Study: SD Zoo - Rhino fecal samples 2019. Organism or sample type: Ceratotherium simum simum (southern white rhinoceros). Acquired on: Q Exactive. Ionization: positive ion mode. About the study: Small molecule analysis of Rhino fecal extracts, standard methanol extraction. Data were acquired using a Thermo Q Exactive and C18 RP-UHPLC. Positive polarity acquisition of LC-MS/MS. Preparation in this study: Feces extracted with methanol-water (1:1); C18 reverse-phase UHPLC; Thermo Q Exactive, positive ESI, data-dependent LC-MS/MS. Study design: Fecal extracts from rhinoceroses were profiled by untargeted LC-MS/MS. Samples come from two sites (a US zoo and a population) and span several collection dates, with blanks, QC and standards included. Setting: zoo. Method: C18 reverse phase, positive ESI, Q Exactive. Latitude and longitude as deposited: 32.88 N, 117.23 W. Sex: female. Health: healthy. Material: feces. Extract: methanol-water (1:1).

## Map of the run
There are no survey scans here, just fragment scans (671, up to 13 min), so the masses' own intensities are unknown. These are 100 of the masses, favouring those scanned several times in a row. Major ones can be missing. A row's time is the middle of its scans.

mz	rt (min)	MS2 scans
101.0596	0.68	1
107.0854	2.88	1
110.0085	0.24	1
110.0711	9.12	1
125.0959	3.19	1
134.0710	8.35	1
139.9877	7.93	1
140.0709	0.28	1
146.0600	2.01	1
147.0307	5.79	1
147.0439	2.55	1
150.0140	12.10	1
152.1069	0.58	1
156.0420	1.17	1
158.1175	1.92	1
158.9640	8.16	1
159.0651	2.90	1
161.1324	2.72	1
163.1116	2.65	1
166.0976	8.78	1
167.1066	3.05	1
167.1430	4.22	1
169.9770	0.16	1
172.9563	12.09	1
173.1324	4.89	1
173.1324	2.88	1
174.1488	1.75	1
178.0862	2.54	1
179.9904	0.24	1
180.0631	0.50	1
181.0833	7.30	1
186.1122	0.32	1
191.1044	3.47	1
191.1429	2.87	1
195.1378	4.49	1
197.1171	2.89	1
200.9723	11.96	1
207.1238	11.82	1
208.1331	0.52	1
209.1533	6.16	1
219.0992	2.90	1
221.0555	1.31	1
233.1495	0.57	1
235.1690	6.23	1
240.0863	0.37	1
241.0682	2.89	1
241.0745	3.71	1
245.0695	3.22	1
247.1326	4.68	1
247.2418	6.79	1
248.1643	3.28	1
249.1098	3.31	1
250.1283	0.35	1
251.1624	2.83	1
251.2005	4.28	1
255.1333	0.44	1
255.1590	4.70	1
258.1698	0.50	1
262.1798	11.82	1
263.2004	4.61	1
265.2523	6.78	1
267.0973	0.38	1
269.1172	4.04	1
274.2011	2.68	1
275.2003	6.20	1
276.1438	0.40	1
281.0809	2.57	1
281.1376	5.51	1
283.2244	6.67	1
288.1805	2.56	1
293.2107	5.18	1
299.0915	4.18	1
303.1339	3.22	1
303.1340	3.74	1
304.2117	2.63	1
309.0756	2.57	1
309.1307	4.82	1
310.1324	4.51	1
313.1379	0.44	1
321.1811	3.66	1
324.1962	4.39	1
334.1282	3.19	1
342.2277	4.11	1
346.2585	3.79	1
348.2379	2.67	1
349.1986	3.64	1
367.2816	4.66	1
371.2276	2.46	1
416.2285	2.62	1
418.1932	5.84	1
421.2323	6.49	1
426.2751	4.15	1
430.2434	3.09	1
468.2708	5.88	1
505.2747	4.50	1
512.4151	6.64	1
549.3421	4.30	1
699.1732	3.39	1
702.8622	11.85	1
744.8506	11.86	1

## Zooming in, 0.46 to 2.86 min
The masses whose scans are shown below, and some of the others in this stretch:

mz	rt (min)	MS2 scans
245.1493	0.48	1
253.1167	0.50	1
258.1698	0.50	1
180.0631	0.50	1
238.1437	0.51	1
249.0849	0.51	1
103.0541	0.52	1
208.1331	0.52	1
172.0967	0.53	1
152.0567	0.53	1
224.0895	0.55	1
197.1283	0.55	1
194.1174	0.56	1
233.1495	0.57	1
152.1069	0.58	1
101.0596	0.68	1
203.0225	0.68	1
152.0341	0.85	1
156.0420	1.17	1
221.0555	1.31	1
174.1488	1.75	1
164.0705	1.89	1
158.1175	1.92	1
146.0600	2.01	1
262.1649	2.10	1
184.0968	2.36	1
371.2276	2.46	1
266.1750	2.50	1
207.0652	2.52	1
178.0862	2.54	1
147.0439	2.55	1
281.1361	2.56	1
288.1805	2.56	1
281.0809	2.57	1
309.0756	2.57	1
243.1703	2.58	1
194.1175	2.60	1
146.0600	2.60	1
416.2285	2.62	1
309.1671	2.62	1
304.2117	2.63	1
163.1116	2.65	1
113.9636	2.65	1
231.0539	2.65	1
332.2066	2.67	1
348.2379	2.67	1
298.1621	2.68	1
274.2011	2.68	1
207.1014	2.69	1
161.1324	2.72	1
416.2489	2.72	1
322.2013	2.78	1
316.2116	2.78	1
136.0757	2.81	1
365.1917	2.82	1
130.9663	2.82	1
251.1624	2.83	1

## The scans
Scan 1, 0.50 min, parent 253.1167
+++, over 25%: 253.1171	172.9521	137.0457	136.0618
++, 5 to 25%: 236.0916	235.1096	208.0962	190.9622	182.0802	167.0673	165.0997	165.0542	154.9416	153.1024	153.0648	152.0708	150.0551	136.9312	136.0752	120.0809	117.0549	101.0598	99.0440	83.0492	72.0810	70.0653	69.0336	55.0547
Neutral losses: CH3NO to 208.0962. Fragments with one fitting formula: 153.1024 C8H13N2O+, 152.0708 C8H10NO2+, 136.0752 C8H10NO+, 136.0618 C5H6N5+, 120.0809 C8H10N+, 117.0549 C5H9O3+, 101.0598 C5H9O2+, 99.0440 C5H7O2+, 83.0492 C5H7O+, 72.0810 C4H10N+, 70.0653 C4H8N+, 69.0336 C4H5O+, 55.0547 C4H7+. Possible markers: 136.0752 (tyrosine immonium), 136.0618 (protonated adenine), 120.0809 (phenylalanine immonium). Formula: undetermined. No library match.

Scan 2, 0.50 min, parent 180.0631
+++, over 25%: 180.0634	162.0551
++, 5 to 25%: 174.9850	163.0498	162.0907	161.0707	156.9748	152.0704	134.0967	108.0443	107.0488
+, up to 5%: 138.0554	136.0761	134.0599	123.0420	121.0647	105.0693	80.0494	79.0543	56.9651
The ion is C7H11NNaO3+. Another ion of the same compound would help confirm this.

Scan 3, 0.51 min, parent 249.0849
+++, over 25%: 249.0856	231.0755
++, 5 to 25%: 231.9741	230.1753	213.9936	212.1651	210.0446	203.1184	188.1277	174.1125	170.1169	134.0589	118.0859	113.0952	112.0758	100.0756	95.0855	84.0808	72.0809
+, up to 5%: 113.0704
The ion is C10H14N2NaO4+. Another ion of the same compound would help confirm this.

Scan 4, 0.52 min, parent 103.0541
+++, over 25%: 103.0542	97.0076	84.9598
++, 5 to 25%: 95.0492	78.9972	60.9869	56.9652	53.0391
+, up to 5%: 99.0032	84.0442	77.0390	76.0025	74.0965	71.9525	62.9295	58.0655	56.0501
The ion is C8H7+. May be an in-source fragment. Much of the strong signal is not assigned to this ion.

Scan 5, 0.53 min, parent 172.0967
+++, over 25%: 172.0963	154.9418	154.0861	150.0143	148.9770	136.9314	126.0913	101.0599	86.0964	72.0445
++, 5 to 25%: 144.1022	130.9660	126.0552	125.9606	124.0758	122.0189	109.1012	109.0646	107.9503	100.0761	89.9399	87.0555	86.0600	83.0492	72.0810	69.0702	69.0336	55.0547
C8H14NO3+; most likely C8H13NO3 as [M+H]+. No structure assigned. Estimated probability 0.83.
Assigned peaks: m/z 55.0547 C4H7+ (C4H7NO3 lost); m/z 69.0336 C4H5O+ (C4H9NO2 lost); m/z 69.0702 C5H9+ (C3H5NO3 lost); m/z 72.0445 C3H6NO+ (C5H8O2 lost); m/z 72.0810 C4H10N+ (C4H4O3 lost); m/z 83.0492 C5H7O+ (C3H7NO2 lost); m/z 86.0600 C4H8NO+ (C4H6O2 lost); m/z 86.0964 C5H12N+ (C3H2O3 lost); m/z 100.0761 C5H10NO+ (C3H4O2 lost); m/z 101.0599 C5H9O2+ (C3H5NO lost); m/z 109.0646 C7H9O+ (CH5NO2 lost); m/z 124.0758 C7H10NO+ (CH4O2 lost); m/z 126.0552 C6H8NO2+ (C2H6O lost); m/z 126.0913 C7H12NO+ (CH2O2 lost); m/z 144.1022 C7H14NO2+ (CO lost); m/z 154.0861 C8H12NO2+ (H2O lost); m/z 172.0963 C8H14NO3+ (precursor)

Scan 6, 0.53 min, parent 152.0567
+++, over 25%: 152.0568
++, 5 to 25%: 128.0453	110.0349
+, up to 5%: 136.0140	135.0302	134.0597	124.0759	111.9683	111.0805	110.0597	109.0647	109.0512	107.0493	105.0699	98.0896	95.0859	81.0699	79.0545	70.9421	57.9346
The ion is C5H6N5O+.

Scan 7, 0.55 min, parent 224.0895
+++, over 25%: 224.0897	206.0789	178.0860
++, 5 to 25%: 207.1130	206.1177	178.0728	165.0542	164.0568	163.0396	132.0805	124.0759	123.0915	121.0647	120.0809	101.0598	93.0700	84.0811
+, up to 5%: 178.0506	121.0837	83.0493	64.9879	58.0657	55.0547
Ion formula probably C9H15NNaO4+. Another ion of the same compound would help confirm this. Estimated probability 0.59.
Assigned peaks: m/z 55.0547 C4H7+ (C5H8NNaO4 lost); m/z 58.0657 C3H8N+ (C6H7NaO4 lost); m/z 83.0493 C5H7O+ (C4H8NNaO3 lost); m/z 84.0811 C5H10N+ (C4H5NaO4 lost); m/z 93.0700 C7H9+ (C2H6NNaO4 lost); m/z 101.0598 C5H9O2+ (C4H6NNaO2 lost); m/z 120.0809 C8H10N+; m/z 121.0647 C8H9O+; m/z 124.0759 C7H10NO+ (C2H5NaO3 lost); m/z 132.0805 C9H10N+; m/z 165.0542 C9H9O3+; m/z 206.0789 C9H13NNaO3+ (H2O lost); m/z 224.0897 C9H15NNaO4+ (precursor)

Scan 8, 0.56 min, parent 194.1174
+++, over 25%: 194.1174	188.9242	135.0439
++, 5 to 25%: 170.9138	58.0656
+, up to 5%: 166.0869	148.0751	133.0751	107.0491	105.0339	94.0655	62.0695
[M]+ of C11H16NO2; best candidate, uncertain: (4-carboxyphenyl)methyl-trimethylazanium, C[N+](C)(C)Cc1ccc(C(=O)O)cc1. Estimated probability 0.68. Likely class: Benzene and substituted derivatives.
Assigned peaks: m/z 58.0656 C3H8N+ (C8H8O2 lost); m/z 107.0491 C7H7O+ (C4H9NO lost); m/z 135.0439 C8H7O2+ (C3H9N lost); m/z 148.0751 C9H10NO+ (C2H6O lost); m/z 166.0869 C9H12NO2+ (C2H4 lost); m/z 194.1174 C11H16NO2+ (precursor)
Candidates for C11H16NO2 [M]+, with the chance of each: (4-carboxyphenyl)methyl-trimethylazanium, C[N+](C)(C)Cc1ccc(C(=O)O)cc1 0.68; (3-carboxyphenyl)methyl-trimethylazanium, C[N+](C)(C)Cc1cccc(C(=O)O)c1 0.03; something else 0.29

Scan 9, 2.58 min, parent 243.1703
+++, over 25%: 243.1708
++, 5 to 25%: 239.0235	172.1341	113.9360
The ion is C12H23N2O3+. This scan alone may not settle the call.

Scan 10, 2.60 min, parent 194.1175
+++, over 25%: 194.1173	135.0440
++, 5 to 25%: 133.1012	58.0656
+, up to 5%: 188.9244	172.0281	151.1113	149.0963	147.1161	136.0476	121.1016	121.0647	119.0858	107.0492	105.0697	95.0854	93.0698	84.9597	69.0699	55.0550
[M]+ of C11H16NO2; best candidate, uncertain: (4-carboxyphenyl)methyl-trimethylazanium, C[N+](C)(C)Cc1ccc(C(=O)O)cc1. Estimated probability 0.55.
Assigned peaks: m/z 58.0656 C3H8N+ (C8H8O2 lost); m/z 107.0492 C7H7O+ (C4H9NO lost); m/z 119.0858 C9H11+ (C2H5NO2 lost); m/z 121.0647 C8H9O+ (C3H7NO lost); m/z 133.1012 C10H13+ (CH3NO2 lost); m/z 135.0440 C8H7O2+ (C3H9N lost); m/z 149.0963 C10H13O+ (CH3NO lost); m/z 194.1173 C11H16NO2+ (precursor)
Candidates for C11H16NO2 [M]+, with the chance of each: (4-carboxyphenyl)methyl-trimethylazanium, C[N+](C)(C)Cc1ccc(C(=O)O)cc1 0.55; (3-carboxyphenyl)methyl-trimethylazanium, C[N+](C)(C)Cc1cccc(C(=O)O)c1 0.06; something else 0.39

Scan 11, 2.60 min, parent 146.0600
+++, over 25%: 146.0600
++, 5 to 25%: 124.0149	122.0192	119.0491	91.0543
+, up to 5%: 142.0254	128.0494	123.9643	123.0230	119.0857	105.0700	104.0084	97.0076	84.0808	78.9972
The ion is C9H8NO+.

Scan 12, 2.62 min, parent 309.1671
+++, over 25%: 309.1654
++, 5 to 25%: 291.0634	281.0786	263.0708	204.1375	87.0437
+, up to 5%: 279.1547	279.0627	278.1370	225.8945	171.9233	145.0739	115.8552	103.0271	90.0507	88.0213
The ion is C15H26NaO5+. Another ion of the same compound would help confirm this.

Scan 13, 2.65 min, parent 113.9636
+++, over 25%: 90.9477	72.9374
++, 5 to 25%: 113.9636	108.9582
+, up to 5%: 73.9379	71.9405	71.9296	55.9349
Probably not a sample metabolite as such: iron adduct ion, FeC2H4NO+. Estimated probability 0.97.

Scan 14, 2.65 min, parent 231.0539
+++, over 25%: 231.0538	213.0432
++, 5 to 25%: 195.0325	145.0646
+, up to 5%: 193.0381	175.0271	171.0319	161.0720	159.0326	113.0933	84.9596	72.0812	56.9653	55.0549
Likely metal adduct ion. Estimated probability 0.95.

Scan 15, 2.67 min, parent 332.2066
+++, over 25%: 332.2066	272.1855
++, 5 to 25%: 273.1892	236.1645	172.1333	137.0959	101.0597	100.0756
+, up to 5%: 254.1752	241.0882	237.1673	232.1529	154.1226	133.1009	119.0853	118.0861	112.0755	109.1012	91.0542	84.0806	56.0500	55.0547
C16H30NO6+; most likely C16H29NO6 as [M+H]+. No structure assigned. Estimated probability 0.79.
Assigned peaks: m/z 100.0756 C5H10NO+; m/z 101.0597 C5H9O2+; m/z 137.0959 C9H13O+ (C7H17NO5 lost); m/z 172.1333 C9H18NO2+ (C7H12O4 lost); m/z 236.1645 C14H22NO2+; m/z 272.1855 C14H26NO4+ (C2H4O2 lost); m/z 332.2066 C16H30NO6+ (precursor)

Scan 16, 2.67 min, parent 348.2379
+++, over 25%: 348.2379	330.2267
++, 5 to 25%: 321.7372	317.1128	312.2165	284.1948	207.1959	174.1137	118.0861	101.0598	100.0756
C17H34NO6+; most likely C17H33NO6 as [M+H]+. No structure assigned. Estimated probability 0.71.
Assigned peaks: m/z 100.0756 C5H10NO+; m/z 101.0598 C5H9O2+; m/z 118.0861 C5H12NO2+; m/z 312.2165 C17H30NO4+ (2 H2O lost); m/z 330.2267 C17H32NO5+ (H2O lost); m/z 348.2379 C17H34NO6+ (precursor)

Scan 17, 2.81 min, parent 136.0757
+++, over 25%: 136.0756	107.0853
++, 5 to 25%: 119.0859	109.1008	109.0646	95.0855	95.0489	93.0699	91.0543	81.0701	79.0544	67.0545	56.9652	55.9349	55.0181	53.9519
The ion is C8H10NO+. Estimated probability 1.00.
Assigned peaks: m/z 55.0181 C3H3O+ (C5H7N lost); m/z 67.0545 C5H7+ (C3H3NO lost); m/z 79.0544 C6H7+ (C2H3NO lost); m/z 81.0701 C6H9+ (C2HNO lost); m/z 91.0543 C7H7+ (CH3NO lost); m/z 93.0699 C7H9+ (HNCO lost); m/z 95.0489 C6H7O+ (C2H3N lost); m/z 109.0646 C7H9O+ (HCN lost); m/z 136.0756 C8H10NO+ (precursor)

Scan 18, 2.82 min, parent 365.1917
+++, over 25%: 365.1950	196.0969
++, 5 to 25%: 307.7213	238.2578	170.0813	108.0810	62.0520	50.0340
Fragments with one fitting formula: 170.0813 C8H12NO3+, 108.0810 C7H10N+. Candidate ion formulas, none certain: C15H29N2O8+, score 0.30. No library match.

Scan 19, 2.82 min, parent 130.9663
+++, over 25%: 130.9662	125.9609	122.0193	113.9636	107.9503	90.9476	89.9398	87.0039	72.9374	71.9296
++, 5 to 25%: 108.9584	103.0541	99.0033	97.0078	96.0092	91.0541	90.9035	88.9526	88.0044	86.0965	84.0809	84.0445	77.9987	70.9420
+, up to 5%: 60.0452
Probably not a sample metabolite as such: iron adduct ion, FeC2H5NO2+. Estimated probability 0.97.

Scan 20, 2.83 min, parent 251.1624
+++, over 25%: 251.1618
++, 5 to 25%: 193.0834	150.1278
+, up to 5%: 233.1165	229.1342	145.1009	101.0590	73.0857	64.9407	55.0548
Ion formula probably C13H24NaO3+. This scan alone may not settle the call. Estimated probability 0.87.
Assigned peaks: m/z 55.0548 C4H7+ (C9H17NaO3 lost); m/z 101.0590 C5H9O2+ (C8H15NaO lost); m/z 145.1009 C11H13+; m/z 193.0834 C9H14NaO3+ (C4H10 lost); m/z 251.1618 C13H24NaO3+ (precursor)
Candidates for C13H24O3 [M+Na]+, with the chance of each: menthyl lactate, CC1CCC(C(C)C)C(OC(=O)C(C)O)C1 0.24; something else 0.76

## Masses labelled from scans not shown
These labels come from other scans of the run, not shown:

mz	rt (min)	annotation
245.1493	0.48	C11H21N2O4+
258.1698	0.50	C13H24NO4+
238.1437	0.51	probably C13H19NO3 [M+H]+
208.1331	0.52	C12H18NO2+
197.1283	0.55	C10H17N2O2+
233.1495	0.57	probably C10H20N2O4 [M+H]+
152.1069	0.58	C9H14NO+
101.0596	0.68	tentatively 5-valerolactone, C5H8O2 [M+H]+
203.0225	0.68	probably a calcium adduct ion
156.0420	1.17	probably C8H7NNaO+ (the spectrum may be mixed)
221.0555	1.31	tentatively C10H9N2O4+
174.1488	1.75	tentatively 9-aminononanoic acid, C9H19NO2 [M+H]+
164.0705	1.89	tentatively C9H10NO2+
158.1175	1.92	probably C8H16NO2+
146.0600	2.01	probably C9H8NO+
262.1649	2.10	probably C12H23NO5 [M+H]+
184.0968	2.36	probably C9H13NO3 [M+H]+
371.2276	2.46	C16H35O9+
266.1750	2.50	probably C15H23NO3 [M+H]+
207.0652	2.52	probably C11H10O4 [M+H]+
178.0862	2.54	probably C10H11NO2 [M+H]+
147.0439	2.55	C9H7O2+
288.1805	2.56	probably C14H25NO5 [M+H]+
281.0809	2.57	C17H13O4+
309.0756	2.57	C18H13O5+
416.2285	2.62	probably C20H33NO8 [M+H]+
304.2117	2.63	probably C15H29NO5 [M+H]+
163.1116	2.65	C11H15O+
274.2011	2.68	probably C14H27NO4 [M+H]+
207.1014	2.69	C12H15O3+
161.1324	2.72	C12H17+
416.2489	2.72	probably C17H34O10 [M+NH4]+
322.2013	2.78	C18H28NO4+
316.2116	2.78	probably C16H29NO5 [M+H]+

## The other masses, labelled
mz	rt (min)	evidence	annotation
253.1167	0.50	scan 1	unlabelled
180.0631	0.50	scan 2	probably C7H11NNaO3+
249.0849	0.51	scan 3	probably C10H14N2NaO4+
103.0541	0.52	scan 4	probably C8H7+ (the spectrum may be mixed)
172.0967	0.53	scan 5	probably C8H13NO3 [M+H]+
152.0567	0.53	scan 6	probably C5H6N5O+
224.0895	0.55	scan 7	tentatively C9H15NNaO4+
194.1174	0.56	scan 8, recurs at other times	tentatively (4-carboxyphenyl)methyl-trimethylazanium, C11H16NO2 [M]+, usually a lab contaminant (perhaps background, or a peak's tail)
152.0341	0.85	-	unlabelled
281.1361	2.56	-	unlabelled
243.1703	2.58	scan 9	probably C12H23N2O3+
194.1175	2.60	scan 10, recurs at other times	tentatively (4-carboxyphenyl)methyl-trimethylazanium, C11H16NO2 [M]+, usually a lab contaminant (perhaps background, or a peak's tail)
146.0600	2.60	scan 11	probably C9H8NO+
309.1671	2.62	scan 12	probably C15H26NaO5+
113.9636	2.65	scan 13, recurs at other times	probably an iron adduct ion (perhaps background, or a peak's tail)
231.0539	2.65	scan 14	probably a metal adduct ion
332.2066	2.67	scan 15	probably C16H29NO6 [M+H]+
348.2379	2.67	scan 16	probably C17H33NO6 [M+H]+
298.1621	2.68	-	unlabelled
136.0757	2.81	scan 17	C8H10NO+
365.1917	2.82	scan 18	unlabelled
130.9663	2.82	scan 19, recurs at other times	probably an iron adduct ion (perhaps background, or a peak's tail)
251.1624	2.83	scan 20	tentatively C13H24NaO3+